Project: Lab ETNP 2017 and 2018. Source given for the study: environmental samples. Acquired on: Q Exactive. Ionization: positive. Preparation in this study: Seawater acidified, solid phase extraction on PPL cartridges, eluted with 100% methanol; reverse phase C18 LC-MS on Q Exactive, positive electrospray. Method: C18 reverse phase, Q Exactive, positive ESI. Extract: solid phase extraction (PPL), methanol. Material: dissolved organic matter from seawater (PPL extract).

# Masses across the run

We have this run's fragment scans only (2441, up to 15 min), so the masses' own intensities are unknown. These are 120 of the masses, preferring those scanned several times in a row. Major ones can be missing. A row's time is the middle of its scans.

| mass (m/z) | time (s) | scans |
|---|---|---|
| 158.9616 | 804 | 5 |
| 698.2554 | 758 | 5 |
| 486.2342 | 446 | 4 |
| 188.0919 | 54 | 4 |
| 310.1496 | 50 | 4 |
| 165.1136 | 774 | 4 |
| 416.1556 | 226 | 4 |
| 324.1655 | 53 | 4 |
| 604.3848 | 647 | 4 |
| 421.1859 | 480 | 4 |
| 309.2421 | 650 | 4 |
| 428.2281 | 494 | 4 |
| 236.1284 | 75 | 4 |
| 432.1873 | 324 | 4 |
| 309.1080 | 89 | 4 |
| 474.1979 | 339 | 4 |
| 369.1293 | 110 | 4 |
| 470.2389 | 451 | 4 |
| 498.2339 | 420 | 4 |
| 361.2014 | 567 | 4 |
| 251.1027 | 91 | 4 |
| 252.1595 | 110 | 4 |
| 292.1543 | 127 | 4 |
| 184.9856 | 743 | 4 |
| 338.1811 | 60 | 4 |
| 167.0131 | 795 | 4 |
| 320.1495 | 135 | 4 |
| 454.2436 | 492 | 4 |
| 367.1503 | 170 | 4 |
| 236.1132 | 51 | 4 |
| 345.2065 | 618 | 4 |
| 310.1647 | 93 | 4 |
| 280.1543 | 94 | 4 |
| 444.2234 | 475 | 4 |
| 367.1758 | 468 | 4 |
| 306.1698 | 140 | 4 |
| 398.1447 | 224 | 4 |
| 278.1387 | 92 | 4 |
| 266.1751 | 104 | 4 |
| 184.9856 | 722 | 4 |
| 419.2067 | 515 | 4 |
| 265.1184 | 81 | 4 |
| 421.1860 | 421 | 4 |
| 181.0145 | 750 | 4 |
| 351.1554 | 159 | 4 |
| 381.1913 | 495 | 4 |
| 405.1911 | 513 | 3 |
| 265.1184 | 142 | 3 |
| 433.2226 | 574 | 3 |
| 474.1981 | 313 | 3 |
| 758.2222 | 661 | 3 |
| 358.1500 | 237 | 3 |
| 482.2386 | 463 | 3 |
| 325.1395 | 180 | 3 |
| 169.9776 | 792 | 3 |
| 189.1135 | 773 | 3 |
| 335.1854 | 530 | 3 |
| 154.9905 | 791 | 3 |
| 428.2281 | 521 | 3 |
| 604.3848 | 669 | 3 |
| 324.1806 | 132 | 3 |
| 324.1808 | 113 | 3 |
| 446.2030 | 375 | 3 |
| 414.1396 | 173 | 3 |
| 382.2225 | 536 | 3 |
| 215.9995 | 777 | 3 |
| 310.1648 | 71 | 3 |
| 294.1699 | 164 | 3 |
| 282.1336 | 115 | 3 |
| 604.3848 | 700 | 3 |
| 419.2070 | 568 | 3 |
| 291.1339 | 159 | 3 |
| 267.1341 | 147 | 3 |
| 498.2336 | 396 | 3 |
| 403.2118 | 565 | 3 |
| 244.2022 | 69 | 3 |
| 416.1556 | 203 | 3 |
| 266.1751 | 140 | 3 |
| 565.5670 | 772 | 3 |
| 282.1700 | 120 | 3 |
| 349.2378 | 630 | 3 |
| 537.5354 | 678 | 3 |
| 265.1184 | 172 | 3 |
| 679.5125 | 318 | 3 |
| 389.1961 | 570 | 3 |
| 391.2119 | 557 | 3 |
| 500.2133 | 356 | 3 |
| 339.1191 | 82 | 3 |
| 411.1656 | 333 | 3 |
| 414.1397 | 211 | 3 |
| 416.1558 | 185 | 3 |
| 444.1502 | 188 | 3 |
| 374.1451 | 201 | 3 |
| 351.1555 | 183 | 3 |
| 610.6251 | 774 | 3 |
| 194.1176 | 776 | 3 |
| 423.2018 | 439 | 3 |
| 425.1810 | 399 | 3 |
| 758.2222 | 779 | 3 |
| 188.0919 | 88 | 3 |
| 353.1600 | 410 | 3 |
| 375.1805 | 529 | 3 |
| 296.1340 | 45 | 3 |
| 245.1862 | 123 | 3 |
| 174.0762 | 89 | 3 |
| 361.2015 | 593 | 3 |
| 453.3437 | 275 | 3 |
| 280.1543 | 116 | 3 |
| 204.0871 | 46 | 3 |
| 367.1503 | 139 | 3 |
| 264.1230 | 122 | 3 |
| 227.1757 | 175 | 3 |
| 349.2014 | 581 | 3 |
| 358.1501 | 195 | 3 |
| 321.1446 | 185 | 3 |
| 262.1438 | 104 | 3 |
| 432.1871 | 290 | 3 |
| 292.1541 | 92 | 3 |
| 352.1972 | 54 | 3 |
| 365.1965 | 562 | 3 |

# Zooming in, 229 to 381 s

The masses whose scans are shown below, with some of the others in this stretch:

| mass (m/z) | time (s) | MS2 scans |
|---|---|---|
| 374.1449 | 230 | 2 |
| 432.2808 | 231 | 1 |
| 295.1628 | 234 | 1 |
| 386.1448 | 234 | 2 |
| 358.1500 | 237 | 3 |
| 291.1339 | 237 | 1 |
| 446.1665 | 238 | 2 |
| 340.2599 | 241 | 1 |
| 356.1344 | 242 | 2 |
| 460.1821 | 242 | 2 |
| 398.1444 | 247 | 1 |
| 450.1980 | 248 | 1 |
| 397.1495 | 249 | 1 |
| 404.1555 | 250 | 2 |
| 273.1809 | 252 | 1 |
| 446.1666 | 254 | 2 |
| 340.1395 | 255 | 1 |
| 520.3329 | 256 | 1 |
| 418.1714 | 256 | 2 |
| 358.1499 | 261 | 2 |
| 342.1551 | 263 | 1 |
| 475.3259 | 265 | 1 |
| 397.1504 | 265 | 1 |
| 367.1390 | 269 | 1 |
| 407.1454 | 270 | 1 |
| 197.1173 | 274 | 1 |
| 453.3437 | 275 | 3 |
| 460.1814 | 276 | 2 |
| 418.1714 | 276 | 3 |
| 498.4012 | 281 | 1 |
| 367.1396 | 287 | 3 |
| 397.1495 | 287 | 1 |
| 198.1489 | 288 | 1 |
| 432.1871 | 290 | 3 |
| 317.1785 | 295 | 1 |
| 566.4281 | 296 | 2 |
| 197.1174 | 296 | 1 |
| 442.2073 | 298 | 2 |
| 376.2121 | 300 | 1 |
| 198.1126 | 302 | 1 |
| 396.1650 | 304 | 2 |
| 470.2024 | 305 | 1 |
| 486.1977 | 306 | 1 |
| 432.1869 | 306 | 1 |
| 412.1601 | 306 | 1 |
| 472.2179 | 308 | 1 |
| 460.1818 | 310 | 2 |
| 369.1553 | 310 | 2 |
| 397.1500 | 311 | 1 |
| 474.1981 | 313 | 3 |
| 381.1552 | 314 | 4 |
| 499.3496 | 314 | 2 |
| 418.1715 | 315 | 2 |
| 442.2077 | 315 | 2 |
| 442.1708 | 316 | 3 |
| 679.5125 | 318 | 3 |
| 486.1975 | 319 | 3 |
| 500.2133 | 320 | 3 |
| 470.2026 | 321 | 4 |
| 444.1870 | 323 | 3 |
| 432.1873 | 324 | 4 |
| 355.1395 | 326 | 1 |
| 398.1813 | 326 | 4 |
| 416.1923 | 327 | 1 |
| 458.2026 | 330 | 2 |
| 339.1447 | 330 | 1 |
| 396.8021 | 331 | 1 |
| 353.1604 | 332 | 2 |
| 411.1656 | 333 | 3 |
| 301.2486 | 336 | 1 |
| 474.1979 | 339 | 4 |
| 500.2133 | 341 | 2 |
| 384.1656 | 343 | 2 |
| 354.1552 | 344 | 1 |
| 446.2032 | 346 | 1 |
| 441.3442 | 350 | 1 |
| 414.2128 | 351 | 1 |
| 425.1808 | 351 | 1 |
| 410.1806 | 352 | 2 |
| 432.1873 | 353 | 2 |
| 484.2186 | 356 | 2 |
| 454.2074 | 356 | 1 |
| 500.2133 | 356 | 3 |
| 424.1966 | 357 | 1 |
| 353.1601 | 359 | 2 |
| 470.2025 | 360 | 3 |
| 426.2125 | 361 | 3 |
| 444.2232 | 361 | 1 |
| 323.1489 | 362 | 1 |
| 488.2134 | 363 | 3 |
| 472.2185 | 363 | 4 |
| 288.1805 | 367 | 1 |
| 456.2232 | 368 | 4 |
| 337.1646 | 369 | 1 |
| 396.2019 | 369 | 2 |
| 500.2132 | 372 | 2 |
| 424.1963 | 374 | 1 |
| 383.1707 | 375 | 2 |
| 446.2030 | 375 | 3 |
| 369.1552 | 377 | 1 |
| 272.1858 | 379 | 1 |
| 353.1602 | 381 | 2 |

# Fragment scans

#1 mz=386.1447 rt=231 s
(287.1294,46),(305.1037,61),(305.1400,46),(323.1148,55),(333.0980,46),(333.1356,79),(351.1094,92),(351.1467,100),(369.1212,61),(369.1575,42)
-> The ion is C17H24NO9+. A better scan would help confirm this.

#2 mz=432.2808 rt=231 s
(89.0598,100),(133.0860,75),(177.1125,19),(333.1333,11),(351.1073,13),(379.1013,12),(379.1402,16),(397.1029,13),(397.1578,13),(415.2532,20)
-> Mass differences fit NH3 to 415.2532. Ion formula probably C18H42NO10+. Estimated probability 0.66.

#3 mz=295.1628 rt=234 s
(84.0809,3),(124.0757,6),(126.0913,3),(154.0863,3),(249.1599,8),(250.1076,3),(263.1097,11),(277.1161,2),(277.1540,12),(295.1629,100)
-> The ion is C13H24N2NaO4+. Another ion of the same compound would help confirm this.

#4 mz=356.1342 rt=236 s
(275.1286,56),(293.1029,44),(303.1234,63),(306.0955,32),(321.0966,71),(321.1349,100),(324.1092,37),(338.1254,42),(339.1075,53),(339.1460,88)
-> Mass differences fit NH3 to 339.1075, H2O + NH3 to 321.0966. The ion is C16H22NO8+. Another ion of the same compound would help confirm this. Estimated probability 0.96.

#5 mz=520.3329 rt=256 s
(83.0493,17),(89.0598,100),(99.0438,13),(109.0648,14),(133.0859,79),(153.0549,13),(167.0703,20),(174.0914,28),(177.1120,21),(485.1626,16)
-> Ion formula probably C22H50NO12+. Estimated probability 0.83. Likely class: Organooxygen compounds.

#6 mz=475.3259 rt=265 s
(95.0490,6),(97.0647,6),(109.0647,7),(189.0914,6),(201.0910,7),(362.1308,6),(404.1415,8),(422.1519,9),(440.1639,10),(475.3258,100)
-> The ion is C24H44N4NaO4+. Another ion of the same compound would help confirm this. Estimated probability 0.92.

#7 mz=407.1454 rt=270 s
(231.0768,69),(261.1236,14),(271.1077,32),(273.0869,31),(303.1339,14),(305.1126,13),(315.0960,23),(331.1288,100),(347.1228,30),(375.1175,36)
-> Ion formula probably C19H23N2O8+. Estimated probability 0.67.

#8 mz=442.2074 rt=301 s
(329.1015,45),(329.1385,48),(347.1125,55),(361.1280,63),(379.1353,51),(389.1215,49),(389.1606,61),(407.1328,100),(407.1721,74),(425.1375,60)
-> The ion is C21H32NO9+. Estimated probability 0.99.

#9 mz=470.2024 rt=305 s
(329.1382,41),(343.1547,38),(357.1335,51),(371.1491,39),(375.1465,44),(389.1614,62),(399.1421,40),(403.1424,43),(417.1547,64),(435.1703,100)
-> The ion is C22H32NO10+. Estimated probability 1.00.

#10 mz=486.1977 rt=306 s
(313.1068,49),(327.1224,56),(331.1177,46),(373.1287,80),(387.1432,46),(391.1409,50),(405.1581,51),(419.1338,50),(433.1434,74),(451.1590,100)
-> Mass differences fit H2O + NH3 to 451.1590. C22H32NO11+; most likely C22H28O11 as [M+NH4]+. No structure assigned. A better scan would help confirm this. Estimated probability 0.93.

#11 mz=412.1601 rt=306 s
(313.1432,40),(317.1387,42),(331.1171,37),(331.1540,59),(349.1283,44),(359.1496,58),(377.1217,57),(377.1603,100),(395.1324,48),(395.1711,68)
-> Mass differences fit NH3 to 395.1324, H2O + NH3 to 377.1217. C19H26NO9+; most likely C19H22O9 as [M+NH4]+. No structure assigned. Estimated probability 0.88.

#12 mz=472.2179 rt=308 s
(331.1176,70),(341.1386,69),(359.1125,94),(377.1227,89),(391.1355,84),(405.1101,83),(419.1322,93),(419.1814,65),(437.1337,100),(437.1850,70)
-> Ion formula probably C22H34NO10+.

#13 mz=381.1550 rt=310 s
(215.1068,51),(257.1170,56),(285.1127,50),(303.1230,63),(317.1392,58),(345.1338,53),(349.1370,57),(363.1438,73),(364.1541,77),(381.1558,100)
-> Mass differences fit H2O to 363.1438, 2 H2O to 345.1338, CH2O2 + H2O to 317.1392. C19H25O8+; most likely C19H24O8 as [M+H]+. No structure assigned. Estimated probability 0.91.

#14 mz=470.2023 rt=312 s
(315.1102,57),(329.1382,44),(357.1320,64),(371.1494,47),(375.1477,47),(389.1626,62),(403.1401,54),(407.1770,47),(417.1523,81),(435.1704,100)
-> The ion is C22H32NO10+.

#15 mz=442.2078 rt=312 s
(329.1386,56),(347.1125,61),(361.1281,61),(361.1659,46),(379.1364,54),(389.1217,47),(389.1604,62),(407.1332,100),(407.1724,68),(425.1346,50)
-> C21H32NO9+; most likely C21H28O9 as [M+NH4]+. No structure assigned. Estimated probability 0.97.

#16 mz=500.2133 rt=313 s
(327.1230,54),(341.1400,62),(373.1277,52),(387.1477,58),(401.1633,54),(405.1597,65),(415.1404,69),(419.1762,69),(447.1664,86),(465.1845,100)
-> The ion is C23H34NO11+. A better scan would help confirm this. Estimated probability 0.97.

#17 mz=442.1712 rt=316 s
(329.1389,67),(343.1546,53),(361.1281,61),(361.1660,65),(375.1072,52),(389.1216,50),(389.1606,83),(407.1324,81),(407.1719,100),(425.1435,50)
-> Mass differences fit NH3 to 425.1435. C20H28NO10+; most likely C20H24O10 as [M+NH4]+. No structure assigned. Estimated probability 0.96.

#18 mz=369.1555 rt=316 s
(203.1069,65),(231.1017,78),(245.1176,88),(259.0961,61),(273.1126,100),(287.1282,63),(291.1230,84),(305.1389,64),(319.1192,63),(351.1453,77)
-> Mass differences fit H2O to 351.1453, CH2O2 + H2O to 305.1389. C18H25O8+; most likely C18H24O8 as [M+H]+. No structure assigned. Estimated probability 0.88.

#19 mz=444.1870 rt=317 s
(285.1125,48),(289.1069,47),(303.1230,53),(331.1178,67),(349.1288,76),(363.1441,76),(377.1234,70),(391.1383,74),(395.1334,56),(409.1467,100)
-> C20H30NO10+; most likely C20H26O10 as [M+NH4]+. No structure assigned. Estimated probability 0.98.

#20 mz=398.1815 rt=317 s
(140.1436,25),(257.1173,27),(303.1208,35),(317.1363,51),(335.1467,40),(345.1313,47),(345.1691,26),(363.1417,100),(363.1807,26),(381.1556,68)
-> Mass differences fit NH3 to 381.1556. The ion is C19H28NO8+. A better scan would help confirm this.

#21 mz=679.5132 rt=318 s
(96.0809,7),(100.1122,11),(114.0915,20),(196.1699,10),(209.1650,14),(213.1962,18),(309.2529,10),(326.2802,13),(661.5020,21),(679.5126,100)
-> Mass differences fit H2O to 661.5020. C36H67N6O6+; most likely C36H66N6O6 as [M+H]+. No structure assigned. Estimated probability 0.82.

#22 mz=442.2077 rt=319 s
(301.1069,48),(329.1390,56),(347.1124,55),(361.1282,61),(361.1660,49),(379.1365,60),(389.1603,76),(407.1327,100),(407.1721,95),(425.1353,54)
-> Mass differences fit H2O + NH3 to 407.1721. The ion is C21H32NO9+. Estimated probability 0.99.

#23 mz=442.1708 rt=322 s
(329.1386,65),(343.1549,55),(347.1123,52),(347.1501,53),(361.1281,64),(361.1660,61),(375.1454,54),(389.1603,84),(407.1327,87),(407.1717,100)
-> Mass differences fit H2O + NH3 to 407.1327. C20H28NO10+; most likely C20H24O10 as [M+NH4]+. No structure assigned. Estimated probability 0.96.

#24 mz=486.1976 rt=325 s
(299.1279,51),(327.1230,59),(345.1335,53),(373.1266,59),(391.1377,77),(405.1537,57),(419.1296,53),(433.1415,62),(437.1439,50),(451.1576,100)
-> The ion is C22H32NO11+. Estimated probability 0.99.

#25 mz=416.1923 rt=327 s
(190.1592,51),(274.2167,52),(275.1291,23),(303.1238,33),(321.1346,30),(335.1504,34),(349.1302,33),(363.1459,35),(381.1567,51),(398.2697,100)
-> The ion is C19H30NO9+. Estimated probability 0.99.

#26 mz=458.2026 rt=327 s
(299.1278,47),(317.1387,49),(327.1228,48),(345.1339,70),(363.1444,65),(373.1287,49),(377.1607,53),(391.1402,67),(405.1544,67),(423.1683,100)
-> The ion is C21H32NO10+. Estimated probability 0.99.

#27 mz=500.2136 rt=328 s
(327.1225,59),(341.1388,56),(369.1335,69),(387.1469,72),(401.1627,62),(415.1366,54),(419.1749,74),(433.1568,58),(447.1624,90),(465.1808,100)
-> Ion formula probably C23H34NO11+.

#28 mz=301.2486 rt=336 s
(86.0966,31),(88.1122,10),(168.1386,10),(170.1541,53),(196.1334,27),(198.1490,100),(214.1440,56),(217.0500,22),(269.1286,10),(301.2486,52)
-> C16H33N2O3+; most likely C16H32N2O3 as [M+H]+. No structure assigned. A better scan would help confirm this. Estimated probability 0.92.
Candidates for C16H32N2O3 [M+H]+, with the chance of each: CCCCCNC(=O)CCCCC(=O)NCCCCCO (in silico) 0.16 | something else 0.84

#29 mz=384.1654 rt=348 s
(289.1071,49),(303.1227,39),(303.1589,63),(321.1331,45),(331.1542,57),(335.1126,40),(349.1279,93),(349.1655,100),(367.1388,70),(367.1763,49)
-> Mass differences fit NH3 to 367.1388, H2O + NH3 to 349.1279. The ion is C18H26NO8+. Estimated probability 0.99.

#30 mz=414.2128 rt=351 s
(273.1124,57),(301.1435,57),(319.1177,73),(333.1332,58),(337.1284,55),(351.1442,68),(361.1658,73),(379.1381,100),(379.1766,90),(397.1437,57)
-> Mass differences fit H2O + NH3 to 379.1766. C20H32NO8+; most likely C20H28O8 as [M+NH4]+. No structure assigned. Estimated probability 0.99.

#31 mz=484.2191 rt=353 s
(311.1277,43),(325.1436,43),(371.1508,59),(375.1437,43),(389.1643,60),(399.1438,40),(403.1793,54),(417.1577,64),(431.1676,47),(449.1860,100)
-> C23H34NO10+; most likely C23H30O10 as [M+NH4]+. No structure assigned.

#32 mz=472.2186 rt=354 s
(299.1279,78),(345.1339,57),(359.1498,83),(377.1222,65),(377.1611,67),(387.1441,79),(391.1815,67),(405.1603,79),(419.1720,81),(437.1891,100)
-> C22H34NO10+; most likely C22H30O10 as [M+NH4]+. No structure assigned.

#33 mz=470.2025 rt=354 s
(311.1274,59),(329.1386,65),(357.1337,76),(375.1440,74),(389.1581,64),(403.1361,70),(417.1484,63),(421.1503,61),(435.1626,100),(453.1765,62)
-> Mass differences fit NH3 to 453.1765. C22H32NO10+; most likely C22H28O10 as [M+NH4]+. No structure assigned. Estimated probability 0.96.

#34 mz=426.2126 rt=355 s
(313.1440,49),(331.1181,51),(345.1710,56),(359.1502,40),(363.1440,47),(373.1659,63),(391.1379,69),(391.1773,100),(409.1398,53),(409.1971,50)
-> The ion is C21H32NO8+. Estimated probability 1.00.

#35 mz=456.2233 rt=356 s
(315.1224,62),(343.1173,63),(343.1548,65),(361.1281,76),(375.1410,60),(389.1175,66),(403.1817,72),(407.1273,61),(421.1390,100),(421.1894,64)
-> Ion formula probably C22H34NO9+. A better scan would help confirm this.

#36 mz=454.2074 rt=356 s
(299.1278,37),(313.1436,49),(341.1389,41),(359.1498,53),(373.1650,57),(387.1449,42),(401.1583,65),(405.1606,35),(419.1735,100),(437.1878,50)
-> C22H32NO9+; most likely C22H28O9 as [M+NH4]+. No structure assigned. Estimated probability 0.98.

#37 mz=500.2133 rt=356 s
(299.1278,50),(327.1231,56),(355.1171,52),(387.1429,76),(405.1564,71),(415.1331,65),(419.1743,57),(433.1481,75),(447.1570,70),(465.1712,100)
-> C23H34NO11+; most likely C23H30O11 as [M+NH4]+. No structure assigned. Estimated probability 0.95.

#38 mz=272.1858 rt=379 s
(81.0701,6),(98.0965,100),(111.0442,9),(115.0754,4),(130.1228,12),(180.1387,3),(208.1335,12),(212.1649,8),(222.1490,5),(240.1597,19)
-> Mass differences fit CH4O to 240.1597. C14H26NO4+; most likely C14H25NO4 as [M+H]+. No structure assigned. Estimated probability 0.86. Likely class: Fatty Acyls.

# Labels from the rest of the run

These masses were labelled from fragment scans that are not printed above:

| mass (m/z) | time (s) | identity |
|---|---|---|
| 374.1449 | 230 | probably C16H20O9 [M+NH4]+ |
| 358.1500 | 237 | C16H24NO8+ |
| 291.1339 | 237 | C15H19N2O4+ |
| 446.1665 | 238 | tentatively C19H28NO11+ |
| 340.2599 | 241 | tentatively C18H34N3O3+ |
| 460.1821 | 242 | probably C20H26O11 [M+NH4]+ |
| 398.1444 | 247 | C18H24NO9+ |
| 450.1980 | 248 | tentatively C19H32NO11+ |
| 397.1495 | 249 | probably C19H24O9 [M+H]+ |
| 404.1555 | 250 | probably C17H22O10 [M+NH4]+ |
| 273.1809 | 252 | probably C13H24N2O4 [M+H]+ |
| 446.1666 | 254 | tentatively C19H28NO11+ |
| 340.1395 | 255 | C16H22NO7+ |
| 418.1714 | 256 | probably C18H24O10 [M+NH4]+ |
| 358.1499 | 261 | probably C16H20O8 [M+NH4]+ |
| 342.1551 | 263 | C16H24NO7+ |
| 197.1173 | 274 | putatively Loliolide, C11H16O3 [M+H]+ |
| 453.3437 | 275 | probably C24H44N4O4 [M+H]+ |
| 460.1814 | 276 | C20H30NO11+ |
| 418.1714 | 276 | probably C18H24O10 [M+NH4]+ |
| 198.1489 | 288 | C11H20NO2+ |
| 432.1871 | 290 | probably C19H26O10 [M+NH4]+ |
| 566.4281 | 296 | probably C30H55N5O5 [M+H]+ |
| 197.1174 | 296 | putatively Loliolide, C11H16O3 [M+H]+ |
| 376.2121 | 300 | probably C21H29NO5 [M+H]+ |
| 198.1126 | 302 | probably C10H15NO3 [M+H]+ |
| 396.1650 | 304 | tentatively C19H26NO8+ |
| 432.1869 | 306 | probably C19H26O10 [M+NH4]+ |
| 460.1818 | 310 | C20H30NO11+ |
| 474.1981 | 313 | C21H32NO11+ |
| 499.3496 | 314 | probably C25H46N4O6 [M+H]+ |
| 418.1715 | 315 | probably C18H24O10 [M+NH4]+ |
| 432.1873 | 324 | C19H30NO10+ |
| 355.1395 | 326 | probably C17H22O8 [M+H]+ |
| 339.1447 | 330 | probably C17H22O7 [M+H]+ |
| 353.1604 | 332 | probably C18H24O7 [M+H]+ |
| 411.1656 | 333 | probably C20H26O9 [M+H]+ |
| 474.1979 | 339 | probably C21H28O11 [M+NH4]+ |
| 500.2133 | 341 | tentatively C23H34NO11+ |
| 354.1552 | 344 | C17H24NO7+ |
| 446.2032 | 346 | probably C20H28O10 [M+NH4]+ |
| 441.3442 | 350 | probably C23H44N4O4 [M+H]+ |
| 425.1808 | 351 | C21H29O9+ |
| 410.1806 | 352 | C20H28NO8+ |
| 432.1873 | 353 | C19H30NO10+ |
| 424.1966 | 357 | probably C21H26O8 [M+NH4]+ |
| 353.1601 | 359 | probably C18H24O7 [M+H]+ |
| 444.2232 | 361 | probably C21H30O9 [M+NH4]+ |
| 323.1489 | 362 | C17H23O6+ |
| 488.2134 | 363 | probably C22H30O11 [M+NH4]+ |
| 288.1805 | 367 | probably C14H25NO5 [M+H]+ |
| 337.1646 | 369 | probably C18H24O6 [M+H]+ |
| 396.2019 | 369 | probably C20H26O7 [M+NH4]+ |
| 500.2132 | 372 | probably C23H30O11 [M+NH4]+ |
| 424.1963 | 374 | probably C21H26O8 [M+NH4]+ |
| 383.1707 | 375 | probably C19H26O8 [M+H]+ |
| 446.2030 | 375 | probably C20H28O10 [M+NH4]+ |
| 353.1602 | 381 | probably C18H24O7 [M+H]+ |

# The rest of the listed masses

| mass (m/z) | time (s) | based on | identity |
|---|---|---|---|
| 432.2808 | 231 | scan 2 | tentatively C18H42NO10+ |
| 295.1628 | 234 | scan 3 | probably C13H24N2NaO4+ |
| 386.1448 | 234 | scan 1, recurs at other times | probably C17H24NO9+ (perhaps background, or a peak's tail) |
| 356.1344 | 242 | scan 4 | probably C16H22NO8+ |
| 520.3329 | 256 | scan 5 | tentatively C22H50NO12+ |
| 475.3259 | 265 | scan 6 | probably C24H44N4NaO4+ |
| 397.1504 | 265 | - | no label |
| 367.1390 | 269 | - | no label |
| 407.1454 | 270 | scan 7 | tentatively C19H23N2O8+ |
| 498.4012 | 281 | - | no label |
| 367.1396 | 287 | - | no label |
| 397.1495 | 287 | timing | probably [M+H-H2O]+ of the molecule that gives 432.1871 (C19H26O10) |
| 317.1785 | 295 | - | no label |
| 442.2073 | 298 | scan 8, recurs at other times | C21H32NO9+ (perhaps background, or a peak's tail) |
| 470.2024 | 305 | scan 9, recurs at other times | C22H32NO10+ (perhaps background, or a peak's tail) |
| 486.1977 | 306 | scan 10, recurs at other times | probably C22H28O11 [M+NH4]+ (perhaps background, or a peak's tail) |
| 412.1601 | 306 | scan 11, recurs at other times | probably C19H22O9 [M+NH4]+ (perhaps background, or a peak's tail) |
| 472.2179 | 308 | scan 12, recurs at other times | tentatively C22H34NO10+ (perhaps background, or a peak's tail) |
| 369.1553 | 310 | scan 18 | probably C18H24O8 [M+H]+ |
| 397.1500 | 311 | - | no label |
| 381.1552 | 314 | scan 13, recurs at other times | probably C19H24O8 [M+H]+ (perhaps background, or a peak's tail) |
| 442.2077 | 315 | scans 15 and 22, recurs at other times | probably C21H28O9 [M+NH4]+ (perhaps background, or a peak's tail) |
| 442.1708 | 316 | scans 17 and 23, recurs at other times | probably C20H24O10 [M+NH4]+ (perhaps background, or a peak's tail) |
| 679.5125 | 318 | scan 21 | probably C36H66N6O6 [M+H]+ |
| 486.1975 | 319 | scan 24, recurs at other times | C22H32NO11+ (perhaps background, or a peak's tail) |
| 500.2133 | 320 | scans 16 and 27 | probably C23H34NO11+ |
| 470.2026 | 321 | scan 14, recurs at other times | probably C22H32NO10+ (perhaps background, or a peak's tail) |
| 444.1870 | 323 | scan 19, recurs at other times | probably C20H26O10 [M+NH4]+ (perhaps background, or a peak's tail) |
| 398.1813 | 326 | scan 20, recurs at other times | probably C19H28NO8+ (perhaps background, or a peak's tail) |
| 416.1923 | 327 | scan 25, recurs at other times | C19H30NO9+ (perhaps background, or a peak's tail) |
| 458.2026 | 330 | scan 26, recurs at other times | C21H32NO10+ (perhaps background, or a peak's tail) |
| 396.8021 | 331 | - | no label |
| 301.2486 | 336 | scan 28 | probably C16H32N2O3 [M+H]+ |
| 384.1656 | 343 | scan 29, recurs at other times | C18H26NO8+ (perhaps background, or a peak's tail) |
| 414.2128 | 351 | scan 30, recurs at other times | probably C20H28O8 [M+NH4]+ (perhaps background, or a peak's tail) |
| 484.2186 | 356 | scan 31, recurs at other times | probably C23H30O10 [M+NH4]+ (perhaps background, or a peak's tail) |
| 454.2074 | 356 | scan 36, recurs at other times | probably C22H28O9 [M+NH4]+ (perhaps background, or a peak's tail) |
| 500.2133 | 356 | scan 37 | probably C23H30O11 [M+NH4]+ |
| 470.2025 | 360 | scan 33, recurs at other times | probably C22H28O10 [M+NH4]+ (perhaps background, or a peak's tail) |
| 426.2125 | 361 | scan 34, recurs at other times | C21H32NO8+ (perhaps background, or a peak's tail) |
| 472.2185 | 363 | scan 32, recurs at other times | probably C22H30O10 [M+NH4]+ (perhaps background, or a peak's tail) |
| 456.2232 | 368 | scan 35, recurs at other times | tentatively C22H34NO9+ (perhaps background, or a peak's tail) |
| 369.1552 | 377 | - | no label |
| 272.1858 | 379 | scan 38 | probably C14H25NO4 [M+H]+ |

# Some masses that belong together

- At 290 s, 2 masses probably come from one molecule, C19H26O10: 432.1871 [M+NH4]+ and 397.1495 [M+H-H2O]+.